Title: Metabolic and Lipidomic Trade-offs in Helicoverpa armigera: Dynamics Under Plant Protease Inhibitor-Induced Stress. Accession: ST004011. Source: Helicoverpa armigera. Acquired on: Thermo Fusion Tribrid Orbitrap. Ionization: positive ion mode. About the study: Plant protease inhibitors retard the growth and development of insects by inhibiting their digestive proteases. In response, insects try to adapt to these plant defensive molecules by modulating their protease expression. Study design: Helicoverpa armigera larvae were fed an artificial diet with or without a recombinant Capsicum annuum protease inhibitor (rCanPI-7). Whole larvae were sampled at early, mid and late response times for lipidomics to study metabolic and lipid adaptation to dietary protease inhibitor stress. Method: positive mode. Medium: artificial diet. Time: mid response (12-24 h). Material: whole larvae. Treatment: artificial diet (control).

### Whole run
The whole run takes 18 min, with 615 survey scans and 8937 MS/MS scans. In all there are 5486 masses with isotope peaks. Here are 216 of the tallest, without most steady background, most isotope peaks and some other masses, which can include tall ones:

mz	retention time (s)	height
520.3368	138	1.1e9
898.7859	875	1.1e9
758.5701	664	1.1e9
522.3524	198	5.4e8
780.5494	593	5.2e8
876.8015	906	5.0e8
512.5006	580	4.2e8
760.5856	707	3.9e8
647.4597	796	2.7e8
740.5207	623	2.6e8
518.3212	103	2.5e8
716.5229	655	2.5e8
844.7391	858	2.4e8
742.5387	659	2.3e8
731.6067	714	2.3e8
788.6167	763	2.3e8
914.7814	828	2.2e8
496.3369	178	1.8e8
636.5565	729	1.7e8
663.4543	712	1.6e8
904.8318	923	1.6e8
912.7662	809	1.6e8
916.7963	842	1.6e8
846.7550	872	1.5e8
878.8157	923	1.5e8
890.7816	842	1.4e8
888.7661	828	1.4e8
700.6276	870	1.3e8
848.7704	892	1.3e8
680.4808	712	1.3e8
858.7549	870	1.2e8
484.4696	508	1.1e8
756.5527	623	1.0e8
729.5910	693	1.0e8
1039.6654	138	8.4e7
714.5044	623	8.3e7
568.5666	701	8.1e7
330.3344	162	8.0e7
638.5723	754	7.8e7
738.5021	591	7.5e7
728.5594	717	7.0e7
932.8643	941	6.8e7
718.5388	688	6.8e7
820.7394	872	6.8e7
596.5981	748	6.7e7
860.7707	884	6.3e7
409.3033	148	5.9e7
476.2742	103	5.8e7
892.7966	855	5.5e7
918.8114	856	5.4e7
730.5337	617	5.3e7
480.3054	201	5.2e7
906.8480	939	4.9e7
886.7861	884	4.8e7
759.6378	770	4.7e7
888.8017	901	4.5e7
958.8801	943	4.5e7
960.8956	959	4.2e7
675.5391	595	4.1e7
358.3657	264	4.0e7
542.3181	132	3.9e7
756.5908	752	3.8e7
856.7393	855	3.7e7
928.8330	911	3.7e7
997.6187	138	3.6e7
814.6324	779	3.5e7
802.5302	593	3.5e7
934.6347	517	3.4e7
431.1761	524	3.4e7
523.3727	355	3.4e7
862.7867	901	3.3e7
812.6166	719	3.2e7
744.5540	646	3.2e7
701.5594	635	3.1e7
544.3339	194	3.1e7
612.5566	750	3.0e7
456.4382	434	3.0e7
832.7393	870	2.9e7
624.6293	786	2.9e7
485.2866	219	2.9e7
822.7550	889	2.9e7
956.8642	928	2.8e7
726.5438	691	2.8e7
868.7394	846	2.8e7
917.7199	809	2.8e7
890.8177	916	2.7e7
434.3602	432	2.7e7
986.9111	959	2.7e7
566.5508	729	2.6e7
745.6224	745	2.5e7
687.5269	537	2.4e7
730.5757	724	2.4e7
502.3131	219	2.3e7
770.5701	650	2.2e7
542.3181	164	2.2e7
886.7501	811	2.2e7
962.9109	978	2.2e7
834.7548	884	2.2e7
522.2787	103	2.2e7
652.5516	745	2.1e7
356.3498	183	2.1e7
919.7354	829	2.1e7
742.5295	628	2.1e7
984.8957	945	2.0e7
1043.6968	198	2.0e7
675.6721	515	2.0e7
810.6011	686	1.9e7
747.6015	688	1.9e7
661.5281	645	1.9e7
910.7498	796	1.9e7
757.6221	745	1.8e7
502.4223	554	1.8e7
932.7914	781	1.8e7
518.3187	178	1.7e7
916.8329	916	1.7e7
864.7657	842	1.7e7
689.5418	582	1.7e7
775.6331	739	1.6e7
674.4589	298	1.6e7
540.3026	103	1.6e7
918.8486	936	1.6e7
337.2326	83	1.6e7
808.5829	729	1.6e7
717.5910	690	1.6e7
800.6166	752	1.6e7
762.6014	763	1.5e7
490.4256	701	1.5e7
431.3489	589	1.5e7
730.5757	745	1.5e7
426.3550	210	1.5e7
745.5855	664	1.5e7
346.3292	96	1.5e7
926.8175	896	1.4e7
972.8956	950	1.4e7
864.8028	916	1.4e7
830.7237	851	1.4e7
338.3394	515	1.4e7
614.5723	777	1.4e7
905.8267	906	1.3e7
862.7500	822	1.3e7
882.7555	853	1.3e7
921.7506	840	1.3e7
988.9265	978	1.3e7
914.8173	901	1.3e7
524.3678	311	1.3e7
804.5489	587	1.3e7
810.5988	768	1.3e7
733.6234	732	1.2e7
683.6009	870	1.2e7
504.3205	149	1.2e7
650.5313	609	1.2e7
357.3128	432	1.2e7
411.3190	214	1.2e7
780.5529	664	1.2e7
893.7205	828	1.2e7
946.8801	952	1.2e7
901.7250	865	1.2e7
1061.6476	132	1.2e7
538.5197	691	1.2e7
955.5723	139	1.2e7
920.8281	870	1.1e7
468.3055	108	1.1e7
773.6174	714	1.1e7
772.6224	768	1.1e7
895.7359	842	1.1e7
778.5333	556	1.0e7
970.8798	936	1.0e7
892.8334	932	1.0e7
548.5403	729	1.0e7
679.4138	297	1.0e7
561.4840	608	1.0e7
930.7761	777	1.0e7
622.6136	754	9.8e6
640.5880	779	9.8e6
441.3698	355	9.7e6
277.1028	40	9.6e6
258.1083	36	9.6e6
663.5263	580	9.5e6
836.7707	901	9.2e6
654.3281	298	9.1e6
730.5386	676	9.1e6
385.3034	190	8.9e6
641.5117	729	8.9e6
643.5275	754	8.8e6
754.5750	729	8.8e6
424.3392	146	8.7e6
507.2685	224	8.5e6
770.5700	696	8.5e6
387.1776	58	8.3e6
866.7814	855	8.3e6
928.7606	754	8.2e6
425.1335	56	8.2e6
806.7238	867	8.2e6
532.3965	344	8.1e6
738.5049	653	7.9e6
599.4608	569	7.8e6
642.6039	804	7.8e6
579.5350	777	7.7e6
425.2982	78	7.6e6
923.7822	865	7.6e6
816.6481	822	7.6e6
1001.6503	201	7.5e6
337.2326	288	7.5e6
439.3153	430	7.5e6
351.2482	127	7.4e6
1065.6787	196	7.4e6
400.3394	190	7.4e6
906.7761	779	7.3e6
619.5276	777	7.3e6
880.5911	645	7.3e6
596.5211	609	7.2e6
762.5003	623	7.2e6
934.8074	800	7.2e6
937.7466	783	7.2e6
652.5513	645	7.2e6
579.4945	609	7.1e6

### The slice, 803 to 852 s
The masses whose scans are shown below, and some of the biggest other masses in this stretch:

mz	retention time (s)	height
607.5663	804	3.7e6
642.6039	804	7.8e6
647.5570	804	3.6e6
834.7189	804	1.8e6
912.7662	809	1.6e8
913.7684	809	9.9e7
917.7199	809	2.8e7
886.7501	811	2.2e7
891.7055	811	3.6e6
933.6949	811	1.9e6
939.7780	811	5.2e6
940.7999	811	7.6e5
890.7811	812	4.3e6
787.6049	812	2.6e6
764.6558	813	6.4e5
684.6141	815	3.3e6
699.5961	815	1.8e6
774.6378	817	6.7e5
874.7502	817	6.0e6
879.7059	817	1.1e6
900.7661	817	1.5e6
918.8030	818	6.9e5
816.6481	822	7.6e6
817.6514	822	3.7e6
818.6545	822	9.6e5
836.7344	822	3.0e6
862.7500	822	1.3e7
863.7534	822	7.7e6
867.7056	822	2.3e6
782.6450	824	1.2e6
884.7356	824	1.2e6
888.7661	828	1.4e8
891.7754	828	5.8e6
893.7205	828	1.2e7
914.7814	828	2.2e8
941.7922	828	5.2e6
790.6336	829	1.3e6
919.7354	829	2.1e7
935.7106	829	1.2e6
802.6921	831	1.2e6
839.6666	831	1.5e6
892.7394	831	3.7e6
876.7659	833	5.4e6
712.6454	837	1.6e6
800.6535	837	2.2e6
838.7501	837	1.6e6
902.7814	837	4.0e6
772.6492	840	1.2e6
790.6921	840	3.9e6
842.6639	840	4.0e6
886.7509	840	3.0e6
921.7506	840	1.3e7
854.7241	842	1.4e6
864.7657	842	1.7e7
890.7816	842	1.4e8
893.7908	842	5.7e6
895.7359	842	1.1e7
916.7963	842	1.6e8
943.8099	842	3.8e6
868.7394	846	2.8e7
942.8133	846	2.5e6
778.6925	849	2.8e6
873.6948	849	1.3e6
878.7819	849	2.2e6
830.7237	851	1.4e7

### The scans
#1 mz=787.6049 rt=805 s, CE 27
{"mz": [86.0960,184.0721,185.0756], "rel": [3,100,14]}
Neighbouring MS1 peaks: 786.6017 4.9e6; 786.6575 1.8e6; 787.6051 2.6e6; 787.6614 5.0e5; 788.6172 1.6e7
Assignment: The ion is C44H85NO8P+. Likely class: Glycerophospholipids. What was isolated is the M+1 isotope of that ion.

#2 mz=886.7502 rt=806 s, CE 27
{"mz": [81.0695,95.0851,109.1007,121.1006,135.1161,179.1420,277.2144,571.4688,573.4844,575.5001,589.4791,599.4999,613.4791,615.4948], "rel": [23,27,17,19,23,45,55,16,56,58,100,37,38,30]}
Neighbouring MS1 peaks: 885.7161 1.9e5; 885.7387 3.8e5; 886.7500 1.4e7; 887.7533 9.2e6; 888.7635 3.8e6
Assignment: Ion formula probably C55H100NO7+.
Peak assignments:
- 81.0695: C6H9+
- 95.0851: C7H11+
- 109.1007: C8H13+
- 121.1006: C9H13+
- 135.1161: C10H15+
- 179.1420: C12H19O+
- 277.2144: C18H29O2+
- 571.4688: C37H63O4+
- 573.4844: C37H65O4+
- 575.5001: C37H67O4+
- 589.4791: C37H65O5+
- 599.4999: C39H67O4+
- 613.4791: C39H65O5+
- 615.4948: C39H67O5+

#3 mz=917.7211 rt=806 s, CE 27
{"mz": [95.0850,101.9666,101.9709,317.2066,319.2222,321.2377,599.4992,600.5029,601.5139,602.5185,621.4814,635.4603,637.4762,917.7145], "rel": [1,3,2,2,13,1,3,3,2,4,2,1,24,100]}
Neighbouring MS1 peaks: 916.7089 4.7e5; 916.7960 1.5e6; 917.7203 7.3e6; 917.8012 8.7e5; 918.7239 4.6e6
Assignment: Ion formula probably C57H98NaO7+.
Peak assignments:
- 95.0850: C7H11+
- 317.2066: C18H30NaO3+
- 319.2222: C18H32NaO3+
- 321.2377: C18H34NaO3+
- 917.7145: C57H98NaO7+ precursor

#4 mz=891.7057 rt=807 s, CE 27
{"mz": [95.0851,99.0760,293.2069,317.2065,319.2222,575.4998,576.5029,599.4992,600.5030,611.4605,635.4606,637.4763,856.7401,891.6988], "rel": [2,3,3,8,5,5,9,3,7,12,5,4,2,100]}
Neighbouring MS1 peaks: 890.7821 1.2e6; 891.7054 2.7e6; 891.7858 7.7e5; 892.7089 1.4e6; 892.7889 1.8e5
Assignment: Ion formula probably C55H96NaO7+.
Peak assignments:
- 95.0851: C7H11+
- 293.2069: C16H30NaO3+
- 317.2065: C18H30NaO3+
- 319.2222: C18H32NaO3+
- 635.4606: C39H64NaO5+
- 891.6988: C55H96NaO7+ precursor

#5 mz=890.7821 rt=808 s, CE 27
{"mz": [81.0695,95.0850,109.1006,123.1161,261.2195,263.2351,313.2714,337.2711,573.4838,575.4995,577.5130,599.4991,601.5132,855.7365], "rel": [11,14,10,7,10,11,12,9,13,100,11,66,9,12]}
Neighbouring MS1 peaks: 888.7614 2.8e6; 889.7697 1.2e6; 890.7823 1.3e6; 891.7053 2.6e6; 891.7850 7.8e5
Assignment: Ion formula probably C55H104NO7+.
Peak assignments:
- 81.0695: C6H9+
- 95.0850: C7H11+
- 109.1006: C8H13+
- 123.1161: C9H15+
- 261.2195: C18H29O+
- 263.2351: C18H31O+
- 313.2714: C19H37O3+
- 337.2711: C21H37O3+
- 573.4838: C37H65O4+
- 575.4995: C37H67O4+
- 577.5130: C37H69O4+
- 601.5132: C39H69O4+
- 855.7365: C55H99O6+ (loss of H2O + NH3)

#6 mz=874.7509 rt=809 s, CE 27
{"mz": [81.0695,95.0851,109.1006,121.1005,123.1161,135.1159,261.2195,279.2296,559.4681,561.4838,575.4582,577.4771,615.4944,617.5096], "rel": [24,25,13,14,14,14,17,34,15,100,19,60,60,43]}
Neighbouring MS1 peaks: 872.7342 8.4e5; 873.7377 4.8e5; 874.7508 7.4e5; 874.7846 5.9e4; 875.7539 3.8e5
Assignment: Ion formula probably C54H100NO7+.
Peak assignments:
- 81.0695: C6H9+
- 95.0851: C7H11+
- 109.1006: C8H13+
- 121.1005: C9H13+
- 123.1161: C9H15+
- 135.1159: C10H15+
- 261.2195: C18H29O+
- 279.2296: C18H31O2+
- 559.4681: C36H63O4+
- 561.4838: C36H65O4+
- 577.4771: C36H65O5+
- 615.4944: C39H67O5+
- 617.5096: C39H69O5+

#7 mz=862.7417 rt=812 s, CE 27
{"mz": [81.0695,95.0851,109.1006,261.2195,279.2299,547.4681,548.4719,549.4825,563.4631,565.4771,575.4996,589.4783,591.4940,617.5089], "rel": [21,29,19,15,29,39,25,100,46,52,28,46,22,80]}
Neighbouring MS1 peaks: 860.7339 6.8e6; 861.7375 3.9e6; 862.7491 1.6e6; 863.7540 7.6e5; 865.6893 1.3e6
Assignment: Ion formula probably C53H100NO7+.
Peak assignments:
- 81.0695: C6H9+
- 95.0851: C7H11+
- 109.1006: C8H13+
- 261.2195: C18H29O+
- 279.2299: C18H31O2+
- 547.4681: C35H63O4+
- 549.4825: C35H65O4+
- 563.4631: C35H63O5+
- 565.4771: C35H65O5+
- 575.4996: C37H67O4+
- 589.4783: C37H65O5+
- 591.4940: C37H67O5+
- 617.5089: C39H69O5+

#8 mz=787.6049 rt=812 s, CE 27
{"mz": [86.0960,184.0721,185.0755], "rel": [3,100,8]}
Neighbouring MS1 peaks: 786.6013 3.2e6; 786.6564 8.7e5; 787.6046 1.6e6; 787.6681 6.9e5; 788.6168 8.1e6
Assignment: The ion is C44H85NO8P+. What was isolated is the M+1 isotope of that ion.

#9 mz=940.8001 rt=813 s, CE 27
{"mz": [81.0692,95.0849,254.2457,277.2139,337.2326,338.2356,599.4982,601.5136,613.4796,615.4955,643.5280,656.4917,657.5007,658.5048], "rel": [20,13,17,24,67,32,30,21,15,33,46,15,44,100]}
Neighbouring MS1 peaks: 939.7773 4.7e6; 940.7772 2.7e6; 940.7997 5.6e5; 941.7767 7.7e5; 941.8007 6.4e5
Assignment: By mass alone: 95.0849 C7H11+, 81.0692 C6H9+. The spectrum may be mixed.

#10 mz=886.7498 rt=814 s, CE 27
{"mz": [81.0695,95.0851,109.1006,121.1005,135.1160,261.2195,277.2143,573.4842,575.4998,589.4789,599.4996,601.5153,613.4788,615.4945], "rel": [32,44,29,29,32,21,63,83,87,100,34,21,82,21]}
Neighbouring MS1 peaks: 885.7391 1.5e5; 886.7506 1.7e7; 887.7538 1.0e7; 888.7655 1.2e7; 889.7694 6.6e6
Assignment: Ion formula probably C55H100NO7+.
Peak assignments:
- 81.0695: C6H9+
- 95.0851: C7H11+
- 109.1006: C8H13+
- 121.1005: C9H13+
- 135.1160: C10H15+
- 261.2195: C18H29O+
- 277.2143: C18H29O2+
- 573.4842: C37H65O4+
- 575.4998: C37H67O4+
- 589.4789: C37H65O5+
- 599.4996: C39H67O4+
- 601.5153: C39H69O4+
- 613.4788: C39H65O5+
- 615.4945: C39H67O5+

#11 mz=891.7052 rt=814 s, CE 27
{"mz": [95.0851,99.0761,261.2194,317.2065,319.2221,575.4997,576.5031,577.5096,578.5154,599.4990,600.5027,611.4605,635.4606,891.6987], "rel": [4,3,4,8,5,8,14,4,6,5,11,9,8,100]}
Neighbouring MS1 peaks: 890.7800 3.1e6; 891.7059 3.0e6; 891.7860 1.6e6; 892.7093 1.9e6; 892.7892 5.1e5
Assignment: Ion formula probably C55H96NaO7+.
Peak assignments:
- 95.0851: C7H11+
- 317.2065: C18H30NaO3+
- 319.2221: C18H32NaO3+
- 577.5096: C35H70NaO4+
- 635.4606: C39H64NaO5+
- 891.6987: C55H96NaO7+ precursor

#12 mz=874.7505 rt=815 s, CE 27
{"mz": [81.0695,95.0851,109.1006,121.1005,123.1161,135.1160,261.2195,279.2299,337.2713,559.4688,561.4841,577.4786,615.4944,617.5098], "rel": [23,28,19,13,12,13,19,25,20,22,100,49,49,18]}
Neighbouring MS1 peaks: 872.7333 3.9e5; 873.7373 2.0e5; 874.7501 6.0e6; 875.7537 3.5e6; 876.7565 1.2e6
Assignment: Ion formula probably C54H100NO7+.
Peak assignments:
- 81.0695: C6H9+
- 95.0851: C7H11+
- 109.1006: C8H13+
- 121.1005: C9H13+
- 123.1161: C9H15+
- 135.1160: C10H15+
- 261.2195: C18H29O+
- 279.2299: C18H31O2+
- 337.2713: C21H37O3+
- 559.4688: C36H63O4+
- 561.4841: C36H65O4+
- 577.4786: C36H65O5+
- 615.4944: C39H67O5+
- 617.5098: C39H69O5+

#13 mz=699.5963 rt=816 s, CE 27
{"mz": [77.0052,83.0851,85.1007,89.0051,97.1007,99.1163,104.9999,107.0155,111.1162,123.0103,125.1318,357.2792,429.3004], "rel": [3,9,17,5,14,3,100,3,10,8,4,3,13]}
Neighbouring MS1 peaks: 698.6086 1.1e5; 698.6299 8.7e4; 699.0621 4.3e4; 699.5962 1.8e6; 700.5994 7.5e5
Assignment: Ion formula probably C42H83O5S+.
Candidates for C42H82O5S [M+H]+, with the chance of each:
- octadecyl 3-(3-octadecoxy-3-oxopropyl)sulfinylpropanoate, CCCCCCCCCCCCCCCCCCOC(=O)CCS(=O)CCC(=O)OCCCCCCCCCCCCCCCCCC (0.23)
- CC(C)CCCCCCCCCCCCCCCOC(=O)CC[S+]([O-])CCC(=O)OCCCCCCCCCCCCCCCC(C)C (in silico) (0.03)
- none of these (0.74)
Peak assignments:
- 83.0851: C6H11+
- 85.1007: C6H13+
- 89.0051: C3H5OS+
- 97.1007: C7H13+
- 104.9999: C3H5O2S+
- 111.1162: C8H15+
- 123.0103: C3H7O3S+
- 429.3004: C24H45O4S+

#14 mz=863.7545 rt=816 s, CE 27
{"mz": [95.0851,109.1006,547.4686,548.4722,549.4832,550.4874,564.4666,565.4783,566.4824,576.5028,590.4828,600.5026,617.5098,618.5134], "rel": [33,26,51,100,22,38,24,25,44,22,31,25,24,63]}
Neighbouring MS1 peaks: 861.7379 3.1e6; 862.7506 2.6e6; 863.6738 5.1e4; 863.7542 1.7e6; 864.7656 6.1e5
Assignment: Ion formula probably C53H100NO7+. What was isolated is the M+1 isotope of that ion.

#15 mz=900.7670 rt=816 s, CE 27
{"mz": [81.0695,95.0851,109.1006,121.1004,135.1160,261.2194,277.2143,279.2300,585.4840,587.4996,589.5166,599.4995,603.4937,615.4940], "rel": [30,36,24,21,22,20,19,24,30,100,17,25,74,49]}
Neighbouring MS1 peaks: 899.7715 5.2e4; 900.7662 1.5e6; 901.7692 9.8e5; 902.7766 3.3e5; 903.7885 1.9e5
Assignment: Ion formula probably C56H102NO7+.
Peak assignments:
- 81.0695: C6H9+
- 95.0851: C7H11+
- 109.1006: C8H13+
- 121.1004: C9H13+
- 135.1160: C10H15+
- 261.2194: C18H29O+
- 277.2143: C18H29O2+
- 279.2300: C18H31O2+
- 585.4840: C38H65O4+
- 587.4996: C38H67O4+
- 589.5166: C38H69O4+
- 599.4995: C39H67O4+
- 603.4937: C38H67O5+
- 615.4940: C39H67O5+

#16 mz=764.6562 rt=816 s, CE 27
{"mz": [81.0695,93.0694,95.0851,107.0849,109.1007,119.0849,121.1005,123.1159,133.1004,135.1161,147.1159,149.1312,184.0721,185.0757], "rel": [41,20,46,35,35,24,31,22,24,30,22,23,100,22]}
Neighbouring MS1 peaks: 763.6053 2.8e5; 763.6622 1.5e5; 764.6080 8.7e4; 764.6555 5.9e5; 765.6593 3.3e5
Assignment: By mass alone: 149.1312 C11H17+, 147.1159 C11H15+, 135.1161 C10H15+, 133.1004 C10H13+, 123.1159 C9H15+, 121.1005 C9H13+, 119.0849 C9H11+, 109.1007 C8H13+, 107.0849 C8H11+, 95.0851 C7H11+, 93.0694 C7H9+, 81.0695 C6H9+.

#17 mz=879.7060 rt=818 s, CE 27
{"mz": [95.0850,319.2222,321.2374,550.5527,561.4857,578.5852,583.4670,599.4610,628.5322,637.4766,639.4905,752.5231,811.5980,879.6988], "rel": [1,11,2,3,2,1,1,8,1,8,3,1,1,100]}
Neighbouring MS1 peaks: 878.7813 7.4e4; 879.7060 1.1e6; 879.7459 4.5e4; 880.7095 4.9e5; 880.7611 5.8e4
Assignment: Ion formula probably C54H96NaO7+.
Peak assignments:
- 95.0850: C7H11+
- 319.2222: C18H32NaO3+
- 321.2374: C18H34NaO3+
- 637.4766: C39H66NaO5+
- 879.6988: C54H96NaO7+ precursor

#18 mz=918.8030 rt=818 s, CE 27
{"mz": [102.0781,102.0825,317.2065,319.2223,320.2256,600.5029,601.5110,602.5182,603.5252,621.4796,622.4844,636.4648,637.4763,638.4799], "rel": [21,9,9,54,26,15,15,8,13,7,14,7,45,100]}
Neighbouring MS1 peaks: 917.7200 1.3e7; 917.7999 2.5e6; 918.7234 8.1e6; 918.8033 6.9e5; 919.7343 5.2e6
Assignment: The ion is C57H106NO7+. What was isolated is the M+2 isotope of that ion. The spectrum may be mixed.

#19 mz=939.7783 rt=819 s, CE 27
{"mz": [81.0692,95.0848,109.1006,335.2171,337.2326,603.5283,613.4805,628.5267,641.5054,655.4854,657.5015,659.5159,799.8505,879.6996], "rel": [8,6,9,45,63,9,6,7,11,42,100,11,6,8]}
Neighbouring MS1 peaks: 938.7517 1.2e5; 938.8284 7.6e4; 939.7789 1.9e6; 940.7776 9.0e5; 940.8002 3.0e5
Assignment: By mass alone: 109.1006 C8H13+, 95.0848 C7H11+, 81.0692 C6H9+.

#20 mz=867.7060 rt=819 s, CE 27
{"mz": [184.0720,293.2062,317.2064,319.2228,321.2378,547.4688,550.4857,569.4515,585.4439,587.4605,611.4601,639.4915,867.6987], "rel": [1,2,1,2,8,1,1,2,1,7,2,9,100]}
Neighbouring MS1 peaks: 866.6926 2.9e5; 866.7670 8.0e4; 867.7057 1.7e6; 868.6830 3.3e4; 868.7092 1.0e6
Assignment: Ion formula probably C53H96NaO7+.
Peak assignments:
- 293.2062: C16H30NaO3+
- 317.2064: C18H30NaO3+
- 321.2378: C18H34NaO3+
- 611.4601: C37H64NaO5+
- 639.4915: C39H68NaO5+
- 867.6987: C53H96NaO7+ precursor

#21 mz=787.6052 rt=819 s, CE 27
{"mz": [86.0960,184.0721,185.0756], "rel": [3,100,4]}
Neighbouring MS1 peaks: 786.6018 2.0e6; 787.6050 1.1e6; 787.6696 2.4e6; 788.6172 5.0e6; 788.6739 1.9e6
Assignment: The ion is C44H85NO8P+. What was isolated is the M+1 isotope of that ion. The spectrum may be mixed.

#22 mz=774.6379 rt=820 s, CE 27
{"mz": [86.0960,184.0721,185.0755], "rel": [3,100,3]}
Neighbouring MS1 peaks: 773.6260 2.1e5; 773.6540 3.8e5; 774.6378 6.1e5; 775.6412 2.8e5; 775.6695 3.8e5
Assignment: [M+H]+ of PC O-36:1, C44H88NO7P. This scan alone may not settle the call.
Peak assignments:
- 184.0721: C5H15NO4P+

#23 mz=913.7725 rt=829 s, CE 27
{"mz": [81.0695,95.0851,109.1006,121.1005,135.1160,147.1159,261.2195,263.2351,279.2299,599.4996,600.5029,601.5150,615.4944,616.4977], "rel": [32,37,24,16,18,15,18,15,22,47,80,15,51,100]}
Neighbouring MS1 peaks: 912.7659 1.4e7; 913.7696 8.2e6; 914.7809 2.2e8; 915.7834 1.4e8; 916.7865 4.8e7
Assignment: Ion formula probably C57H102NO7+. What was isolated is the M+1 isotope of that ion.

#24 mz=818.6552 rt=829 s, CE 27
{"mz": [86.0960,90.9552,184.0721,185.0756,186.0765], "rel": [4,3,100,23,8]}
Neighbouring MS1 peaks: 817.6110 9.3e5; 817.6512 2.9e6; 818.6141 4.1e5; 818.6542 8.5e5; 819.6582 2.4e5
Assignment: [M+H]+ of PC 38:1, C46H90NO8P. What was isolated is the M+2 isotope of that ion.

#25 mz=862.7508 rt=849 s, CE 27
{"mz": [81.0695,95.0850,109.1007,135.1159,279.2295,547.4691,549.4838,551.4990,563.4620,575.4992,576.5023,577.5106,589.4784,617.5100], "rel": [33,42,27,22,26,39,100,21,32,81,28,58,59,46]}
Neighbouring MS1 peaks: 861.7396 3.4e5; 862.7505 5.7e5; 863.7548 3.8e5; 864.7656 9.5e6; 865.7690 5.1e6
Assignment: Ion formula probably C53H100NO7+.
Peak assignments:
- 81.0695: C6H9+
- 95.0850: C7H11+
- 109.1007: C8H13+
- 135.1159: C10H15+
- 279.2295: C18H31O2+
- 547.4691: C35H63O4+
- 549.4838: C35H65O4+
- 551.4990: C35H67O4+
- 563.4620: C35H63O5+
- 575.4992: C37H67O4+
- 589.4784: C37H65O5+
- 617.5100: C39H69O5+

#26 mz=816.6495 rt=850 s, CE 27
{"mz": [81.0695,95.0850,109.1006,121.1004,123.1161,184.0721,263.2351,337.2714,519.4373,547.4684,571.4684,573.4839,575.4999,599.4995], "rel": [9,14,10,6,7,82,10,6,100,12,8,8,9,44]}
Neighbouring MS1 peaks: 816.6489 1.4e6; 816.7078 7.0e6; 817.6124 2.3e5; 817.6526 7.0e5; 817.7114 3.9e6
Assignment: Probably PC 38:1, C46H90NO8P, as [M+H]+. This scan alone may not settle the call. The spectrum may be mixed.
Peak assignments:
- 81.0695: C6H9+
- 95.0850: C7H11+
- 109.1006: C8H13+
- 121.1004: C9H13+
- 123.1161: C9H15+
- 184.0721: C5H15NO4P+
- 263.2351: C18H31O+
- 337.2714: C21H37O3+
- 519.4373: C33H59O4+
- 547.4684: C35H63O4+
- 575.4999: C37H67O4+

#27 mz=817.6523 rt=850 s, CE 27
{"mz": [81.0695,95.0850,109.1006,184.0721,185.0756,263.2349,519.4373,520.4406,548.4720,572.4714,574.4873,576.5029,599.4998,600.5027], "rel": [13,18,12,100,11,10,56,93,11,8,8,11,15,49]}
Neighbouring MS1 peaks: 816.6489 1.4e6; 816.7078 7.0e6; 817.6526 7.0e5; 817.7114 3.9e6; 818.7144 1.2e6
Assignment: Probably PC 38:1, C46H90NO8P, as [M+H]+. What was isolated is the M+1 isotope of that ion. The spectrum may be mixed.

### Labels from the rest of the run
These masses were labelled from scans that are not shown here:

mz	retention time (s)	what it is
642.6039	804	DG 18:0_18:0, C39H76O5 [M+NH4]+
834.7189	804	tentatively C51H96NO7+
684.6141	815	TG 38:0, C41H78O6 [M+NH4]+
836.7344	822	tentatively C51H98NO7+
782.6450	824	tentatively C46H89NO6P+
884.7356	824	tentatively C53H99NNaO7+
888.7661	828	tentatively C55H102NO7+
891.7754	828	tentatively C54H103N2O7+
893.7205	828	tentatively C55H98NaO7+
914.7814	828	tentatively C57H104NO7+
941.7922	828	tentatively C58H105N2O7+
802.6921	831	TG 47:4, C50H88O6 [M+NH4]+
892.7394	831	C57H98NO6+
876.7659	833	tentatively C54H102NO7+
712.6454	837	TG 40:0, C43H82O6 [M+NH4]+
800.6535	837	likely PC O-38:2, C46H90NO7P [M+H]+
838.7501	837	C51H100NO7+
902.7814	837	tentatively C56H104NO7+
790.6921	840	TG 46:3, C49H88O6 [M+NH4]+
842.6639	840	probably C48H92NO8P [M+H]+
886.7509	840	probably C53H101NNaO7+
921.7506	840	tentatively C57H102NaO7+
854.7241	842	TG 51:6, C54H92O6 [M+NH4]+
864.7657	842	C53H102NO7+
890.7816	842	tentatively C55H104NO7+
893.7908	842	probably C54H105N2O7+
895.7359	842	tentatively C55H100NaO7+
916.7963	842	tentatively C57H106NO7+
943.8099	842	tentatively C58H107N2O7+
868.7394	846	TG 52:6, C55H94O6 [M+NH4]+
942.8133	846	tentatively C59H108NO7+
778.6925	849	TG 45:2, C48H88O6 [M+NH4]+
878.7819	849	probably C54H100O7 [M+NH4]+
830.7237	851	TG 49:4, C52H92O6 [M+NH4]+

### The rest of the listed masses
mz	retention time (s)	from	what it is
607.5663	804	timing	probably [M+H-H2O]+ of the molecule that gives 642.6039 (DG 18:0_18:0)
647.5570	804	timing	probably [M+Na]+ of the molecule that gives 642.6039 (DG 18:0_18:0)
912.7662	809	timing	probably [M+NH4]+ of the molecule that gives 917.7199 (tentatively C57H98O7)
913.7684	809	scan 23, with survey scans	probably an isotope peak of 912.7662
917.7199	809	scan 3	tentatively C57H98NaO7+, which with 912.7662 and 933.6949 fits [M+Na]+ of C57H98O7
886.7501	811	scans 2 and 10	tentatively C55H100NO7+
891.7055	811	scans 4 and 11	tentatively C55H96NaO7+
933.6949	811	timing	probably [M+K]+ of the molecule that gives 917.7199 (tentatively C57H98O7)
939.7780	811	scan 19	unknown
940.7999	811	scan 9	unknown
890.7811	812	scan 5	tentatively C55H104NO7+
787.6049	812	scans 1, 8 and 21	perhaps an isotope peak of C44H85NO8P+
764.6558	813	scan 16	unknown
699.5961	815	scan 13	tentatively C42H83O5S+
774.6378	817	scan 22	likely PC O-36:1, C44H88NO7P [M+H]+
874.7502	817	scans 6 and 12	tentatively C54H100NO7+
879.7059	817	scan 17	tentatively C54H96NaO7+
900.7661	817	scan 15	tentatively C56H102NO7+
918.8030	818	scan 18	perhaps an isotope peak of C57H106NO7+
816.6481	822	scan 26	likely PC 38:1, C46H90NO8P [M+H]+ (the spectrum may be mixed)
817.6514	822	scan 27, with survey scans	probably an isotope peak of 816.6481
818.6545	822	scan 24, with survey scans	probably an isotope peak of 816.6481
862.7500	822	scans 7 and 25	tentatively C53H100NO7+
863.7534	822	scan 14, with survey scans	probably an isotope peak of 862.7500
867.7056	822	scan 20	tentatively C53H96NaO7+
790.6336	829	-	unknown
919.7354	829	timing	probably [M+Na]+ of the molecule that gives 914.7814 (tentatively C57H100O7)
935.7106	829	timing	probably [M+K]+ of the molecule that gives 914.7814 (tentatively C57H100O7)
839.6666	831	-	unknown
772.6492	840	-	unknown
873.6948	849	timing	probably [M+Na]+ of the molecule that gives 868.7394 (TG 52:6)

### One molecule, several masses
- At 804 s, 3 masses probably come from one molecule, DG 18:0_18:0 (C39H76O5): 642.6039 [M+NH4]+, 647.5570 [M+Na]+ and 607.5663 [M+H-H2O]+.
- At 809 s, 3 masses probably come from one molecule, C57H98O7: 917.7199 [M+Na]+, 912.7662 [M+NH4]+ and 933.6949 [M+K]+.
- At 828 s, 3 masses probably come from one molecule, C57H100O7: 914.7814 [M+NH4]+, 919.7354 [M+Na]+ and 935.7106 [M+K]+.
- At 846 s, 2 masses probably come from one molecule, TG 52:6 (C55H94O6): 868.7394 [M+NH4]+ and 873.6948 [M+Na]+.